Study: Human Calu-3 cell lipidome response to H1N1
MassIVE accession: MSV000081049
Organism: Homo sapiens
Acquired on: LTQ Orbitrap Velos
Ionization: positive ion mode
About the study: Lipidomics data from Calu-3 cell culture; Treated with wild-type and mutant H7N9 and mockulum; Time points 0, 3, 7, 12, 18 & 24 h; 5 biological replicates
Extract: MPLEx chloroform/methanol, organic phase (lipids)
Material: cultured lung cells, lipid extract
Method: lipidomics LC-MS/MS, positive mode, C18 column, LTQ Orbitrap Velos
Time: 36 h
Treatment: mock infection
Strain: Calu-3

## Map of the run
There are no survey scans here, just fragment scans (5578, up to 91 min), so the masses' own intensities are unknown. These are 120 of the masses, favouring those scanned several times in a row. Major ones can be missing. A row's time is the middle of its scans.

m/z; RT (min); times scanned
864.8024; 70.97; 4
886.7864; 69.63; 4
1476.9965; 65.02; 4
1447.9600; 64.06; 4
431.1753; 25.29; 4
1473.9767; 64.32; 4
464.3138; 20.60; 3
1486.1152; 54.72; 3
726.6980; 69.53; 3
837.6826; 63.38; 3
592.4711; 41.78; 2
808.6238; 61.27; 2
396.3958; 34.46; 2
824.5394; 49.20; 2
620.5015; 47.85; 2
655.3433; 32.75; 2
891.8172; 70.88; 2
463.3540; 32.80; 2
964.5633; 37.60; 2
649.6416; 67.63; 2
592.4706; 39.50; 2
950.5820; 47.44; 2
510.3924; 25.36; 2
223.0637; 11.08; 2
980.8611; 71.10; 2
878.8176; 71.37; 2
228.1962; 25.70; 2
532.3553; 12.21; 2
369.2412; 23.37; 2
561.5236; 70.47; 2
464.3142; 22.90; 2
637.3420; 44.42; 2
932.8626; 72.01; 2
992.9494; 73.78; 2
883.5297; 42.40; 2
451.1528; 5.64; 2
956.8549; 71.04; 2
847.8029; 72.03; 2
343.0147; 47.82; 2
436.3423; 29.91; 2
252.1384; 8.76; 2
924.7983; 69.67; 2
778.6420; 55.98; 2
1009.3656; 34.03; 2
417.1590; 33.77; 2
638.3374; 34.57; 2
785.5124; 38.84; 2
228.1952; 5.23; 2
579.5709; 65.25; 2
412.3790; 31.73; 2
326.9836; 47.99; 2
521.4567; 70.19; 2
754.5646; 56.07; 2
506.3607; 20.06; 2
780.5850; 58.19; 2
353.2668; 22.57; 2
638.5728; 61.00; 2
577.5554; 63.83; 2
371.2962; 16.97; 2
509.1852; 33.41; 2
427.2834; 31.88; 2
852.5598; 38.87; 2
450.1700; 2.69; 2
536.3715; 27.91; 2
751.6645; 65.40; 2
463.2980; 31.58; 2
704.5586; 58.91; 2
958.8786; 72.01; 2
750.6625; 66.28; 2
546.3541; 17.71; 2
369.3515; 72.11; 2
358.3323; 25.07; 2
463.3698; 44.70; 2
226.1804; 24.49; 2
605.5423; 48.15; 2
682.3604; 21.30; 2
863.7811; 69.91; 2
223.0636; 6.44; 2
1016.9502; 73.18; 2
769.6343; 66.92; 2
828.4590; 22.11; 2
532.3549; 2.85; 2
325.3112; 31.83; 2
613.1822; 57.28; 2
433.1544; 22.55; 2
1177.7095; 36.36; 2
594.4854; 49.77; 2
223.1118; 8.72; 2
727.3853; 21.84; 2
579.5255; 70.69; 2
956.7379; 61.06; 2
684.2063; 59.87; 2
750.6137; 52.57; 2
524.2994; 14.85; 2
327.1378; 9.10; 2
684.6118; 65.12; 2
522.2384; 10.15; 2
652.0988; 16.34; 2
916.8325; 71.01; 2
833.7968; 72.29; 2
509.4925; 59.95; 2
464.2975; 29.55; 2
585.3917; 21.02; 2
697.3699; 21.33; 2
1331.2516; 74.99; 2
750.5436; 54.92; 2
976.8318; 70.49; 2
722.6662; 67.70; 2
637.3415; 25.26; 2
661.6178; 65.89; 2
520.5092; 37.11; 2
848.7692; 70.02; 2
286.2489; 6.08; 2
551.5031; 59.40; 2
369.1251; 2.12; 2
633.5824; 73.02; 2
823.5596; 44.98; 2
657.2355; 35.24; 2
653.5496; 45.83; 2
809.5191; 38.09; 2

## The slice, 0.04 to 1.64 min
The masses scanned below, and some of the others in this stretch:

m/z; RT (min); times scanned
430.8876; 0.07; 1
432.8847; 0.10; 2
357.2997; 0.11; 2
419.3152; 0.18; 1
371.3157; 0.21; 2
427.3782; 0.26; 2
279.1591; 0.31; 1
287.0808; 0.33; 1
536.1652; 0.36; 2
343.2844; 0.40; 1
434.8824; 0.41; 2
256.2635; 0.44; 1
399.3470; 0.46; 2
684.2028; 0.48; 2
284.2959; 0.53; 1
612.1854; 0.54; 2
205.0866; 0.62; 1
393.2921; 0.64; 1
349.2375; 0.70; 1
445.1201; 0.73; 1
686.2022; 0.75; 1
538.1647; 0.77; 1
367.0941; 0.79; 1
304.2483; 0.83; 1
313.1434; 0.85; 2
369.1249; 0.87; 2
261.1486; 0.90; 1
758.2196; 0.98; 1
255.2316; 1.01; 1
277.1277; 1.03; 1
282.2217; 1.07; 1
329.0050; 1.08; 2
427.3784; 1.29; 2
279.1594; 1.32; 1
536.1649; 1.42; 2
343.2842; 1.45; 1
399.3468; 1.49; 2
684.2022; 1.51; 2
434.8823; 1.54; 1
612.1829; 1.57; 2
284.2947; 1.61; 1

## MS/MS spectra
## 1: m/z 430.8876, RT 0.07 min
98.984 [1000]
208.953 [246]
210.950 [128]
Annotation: Likely inorganic or metal-containing ion. Confidence 0.80.

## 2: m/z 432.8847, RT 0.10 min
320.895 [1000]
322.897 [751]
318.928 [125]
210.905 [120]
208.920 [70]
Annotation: Likely inorganic or metal-containing ion. A better scan would help confirm this. Confidence 0.77.

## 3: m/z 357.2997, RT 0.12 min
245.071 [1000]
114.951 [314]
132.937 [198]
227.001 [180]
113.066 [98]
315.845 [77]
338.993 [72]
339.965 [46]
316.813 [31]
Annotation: Ion formula C21H41O4+; adduct and structure open. A better scan would help confirm this. Some main peaks are unassigned, so the spectrum may be mixed.

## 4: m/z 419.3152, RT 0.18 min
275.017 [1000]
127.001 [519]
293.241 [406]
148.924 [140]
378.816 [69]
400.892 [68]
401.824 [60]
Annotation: Ion formula probably C26H43O4+. A better scan would help confirm this. Some main peaks are unassigned, so the spectrum may be mixed.

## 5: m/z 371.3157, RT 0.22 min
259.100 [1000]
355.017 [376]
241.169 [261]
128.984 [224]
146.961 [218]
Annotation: Ion formula C22H43O4+; adduct and structure open. A better scan would help confirm this. Some main peaks are unassigned, so the spectrum may be mixed.

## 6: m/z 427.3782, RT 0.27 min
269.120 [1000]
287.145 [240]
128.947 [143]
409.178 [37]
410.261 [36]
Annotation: Ion formula C26H51O4+; adduct and structure open. A better scan would help confirm this. Some main peaks are unassigned, so the spectrum may be mixed.

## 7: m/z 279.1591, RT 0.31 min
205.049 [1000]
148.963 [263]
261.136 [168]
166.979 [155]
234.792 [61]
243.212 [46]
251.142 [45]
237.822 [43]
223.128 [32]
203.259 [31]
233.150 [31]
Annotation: Ion formula C16H23O4+; adduct and structure open. A better scan would help confirm this. Some main peaks are unassigned, so the spectrum may be mixed.

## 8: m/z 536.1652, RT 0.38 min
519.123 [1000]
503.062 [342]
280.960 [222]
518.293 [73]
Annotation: Likely siloxane background ion. A better scan would help confirm this. Confidence 0.93.

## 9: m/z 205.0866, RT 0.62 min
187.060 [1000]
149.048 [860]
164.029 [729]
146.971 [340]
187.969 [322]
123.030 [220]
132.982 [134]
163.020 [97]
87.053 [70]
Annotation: Ion formula probably C12H13O3+. A better scan would help confirm this. Some main peaks are unassigned, so the spectrum may be mixed.

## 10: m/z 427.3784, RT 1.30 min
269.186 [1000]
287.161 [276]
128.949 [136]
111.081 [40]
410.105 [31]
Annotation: Ion formula C26H51O4+; adduct and structure open. A better scan would help confirm this. Some main peaks are unassigned, so the spectrum may be mixed.

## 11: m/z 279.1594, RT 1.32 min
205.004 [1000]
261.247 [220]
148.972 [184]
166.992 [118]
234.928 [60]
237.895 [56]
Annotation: Ion formula probably C16H23O4+. A better scan would help confirm this. Some main peaks are unassigned, so the spectrum may be mixed.

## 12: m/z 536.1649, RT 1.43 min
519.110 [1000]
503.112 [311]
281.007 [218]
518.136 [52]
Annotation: Likely siloxane background ion. A better scan would help confirm this. Confidence 0.93.

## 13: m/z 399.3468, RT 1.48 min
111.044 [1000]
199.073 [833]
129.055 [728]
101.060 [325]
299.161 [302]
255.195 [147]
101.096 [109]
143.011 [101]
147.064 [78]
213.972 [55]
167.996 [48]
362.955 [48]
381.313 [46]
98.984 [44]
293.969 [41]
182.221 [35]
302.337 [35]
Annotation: Likely formula C24H46O4 ([M+H]+, ion C24H47O4+). Confidence 0.97.
Peak formulas, by exact mass:
  101.060 = C5H9O2+
  101.096 = C6H13O+
  111.044 = C6H7O2+
  129.055 = C6H9O3+
  255.195 = C15H27O3+ loss of C9H20O
Chance of each structure for C24H46O4 [M+H]+:
  bis(7-methyloctyl) hexanedioate, CC(C)CCCCCCOC(=O)CCCCC(=O)OCCCCCCC(C)C (13%)
  bis(3,5,5-trimethylhexyl) hexanedioate, CC(CCOC(=O)CCCCC(=O)OCCC(C)CC(C)(C)C)CC(C)(C)C (5%)
  dinonyl hexanedioate, CCCCCCCCCOC(=O)CCCCC(=O)OCCCCCCCCC (4%)
  other (78%)

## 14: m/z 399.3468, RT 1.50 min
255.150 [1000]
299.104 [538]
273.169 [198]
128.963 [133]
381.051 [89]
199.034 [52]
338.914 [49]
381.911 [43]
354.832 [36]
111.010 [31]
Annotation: Ion formula probably C24H47O4+. A better scan would help confirm this. Some main peaks are unassigned, so the spectrum may be mixed.

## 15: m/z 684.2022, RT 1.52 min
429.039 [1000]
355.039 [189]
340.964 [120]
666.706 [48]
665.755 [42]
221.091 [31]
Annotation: Likely siloxane background ion. A better scan would help confirm this. Confidence 0.93.

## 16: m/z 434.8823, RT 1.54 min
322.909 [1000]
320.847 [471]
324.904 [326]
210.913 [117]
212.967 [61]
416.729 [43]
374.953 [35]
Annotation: Likely inorganic or metal-containing ion. Confidence 0.65.

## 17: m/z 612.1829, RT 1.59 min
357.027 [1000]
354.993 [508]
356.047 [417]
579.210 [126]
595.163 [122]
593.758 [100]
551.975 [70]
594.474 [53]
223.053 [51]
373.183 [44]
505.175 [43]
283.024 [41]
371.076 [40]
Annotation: Likely siloxane background ion. A better scan would help confirm this. Confidence 0.93.

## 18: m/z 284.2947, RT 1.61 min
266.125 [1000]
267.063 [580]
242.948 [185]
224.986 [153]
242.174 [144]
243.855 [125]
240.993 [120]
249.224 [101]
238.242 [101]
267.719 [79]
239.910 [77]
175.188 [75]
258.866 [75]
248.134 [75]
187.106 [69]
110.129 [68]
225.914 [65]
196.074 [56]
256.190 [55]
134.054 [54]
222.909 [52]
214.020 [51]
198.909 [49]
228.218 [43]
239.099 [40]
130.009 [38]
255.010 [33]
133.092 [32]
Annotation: Ion formula probably C18H38NO+. Some main peaks are unassigned, so the spectrum may be mixed.

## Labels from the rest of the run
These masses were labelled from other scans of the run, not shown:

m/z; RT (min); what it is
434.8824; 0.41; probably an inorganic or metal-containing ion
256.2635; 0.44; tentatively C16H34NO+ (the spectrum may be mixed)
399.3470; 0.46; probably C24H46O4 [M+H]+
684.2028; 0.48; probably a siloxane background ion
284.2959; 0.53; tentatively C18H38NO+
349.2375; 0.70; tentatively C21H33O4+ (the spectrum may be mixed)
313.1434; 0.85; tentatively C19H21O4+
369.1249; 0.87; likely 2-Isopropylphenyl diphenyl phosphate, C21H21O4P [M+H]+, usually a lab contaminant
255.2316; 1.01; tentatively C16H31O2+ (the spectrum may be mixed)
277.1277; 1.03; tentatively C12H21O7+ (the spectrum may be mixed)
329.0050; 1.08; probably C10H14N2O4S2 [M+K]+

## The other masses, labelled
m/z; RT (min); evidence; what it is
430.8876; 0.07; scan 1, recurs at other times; probably an inorganic or metal-containing ion (perhaps background, or a peak's tail)
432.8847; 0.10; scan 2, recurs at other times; probably an inorganic or metal-containing ion (perhaps background, or a peak's tail)
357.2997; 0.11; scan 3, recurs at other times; probably C21H41O4+ (the spectrum may be mixed) (perhaps background, or a peak's tail)
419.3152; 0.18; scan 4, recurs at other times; tentatively C26H43O4+ (the spectrum may be mixed) (perhaps background, or a peak's tail)
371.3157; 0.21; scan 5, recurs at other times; probably C22H43O4+ (the spectrum may be mixed) (perhaps background, or a peak's tail)
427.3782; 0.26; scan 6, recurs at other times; probably C26H51O4+ (the spectrum may be mixed) (perhaps background, or a peak's tail)
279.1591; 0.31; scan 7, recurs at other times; probably C16H23O4+ (the spectrum may be mixed) (perhaps background, or a peak's tail)
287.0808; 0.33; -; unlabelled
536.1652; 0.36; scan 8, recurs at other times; probably a siloxane background ion (perhaps background, or a peak's tail)
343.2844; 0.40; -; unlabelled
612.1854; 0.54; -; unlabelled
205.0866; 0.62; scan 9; tentatively C12H13O3+ (the spectrum may be mixed)
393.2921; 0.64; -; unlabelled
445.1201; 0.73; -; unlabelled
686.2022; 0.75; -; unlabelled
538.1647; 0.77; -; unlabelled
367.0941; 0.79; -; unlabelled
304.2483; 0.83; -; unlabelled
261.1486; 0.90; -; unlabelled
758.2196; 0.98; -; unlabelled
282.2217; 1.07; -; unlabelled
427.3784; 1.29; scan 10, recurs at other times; probably C26H51O4+ (the spectrum may be mixed) (perhaps background, or a peak's tail)
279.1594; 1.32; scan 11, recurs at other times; tentatively C16H23O4+ (the spectrum may be mixed) (perhaps background, or a peak's tail)
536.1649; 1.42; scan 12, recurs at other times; probably a siloxane background ion (perhaps background, or a peak's tail)
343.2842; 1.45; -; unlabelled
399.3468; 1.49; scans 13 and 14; probably C24H46O4 [M+H]+
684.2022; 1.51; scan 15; probably a siloxane background ion
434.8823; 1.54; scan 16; probably an inorganic or metal-containing ion
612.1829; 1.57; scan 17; probably a siloxane background ion
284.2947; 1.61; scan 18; tentatively C18H38NO+ (the spectrum may be mixed)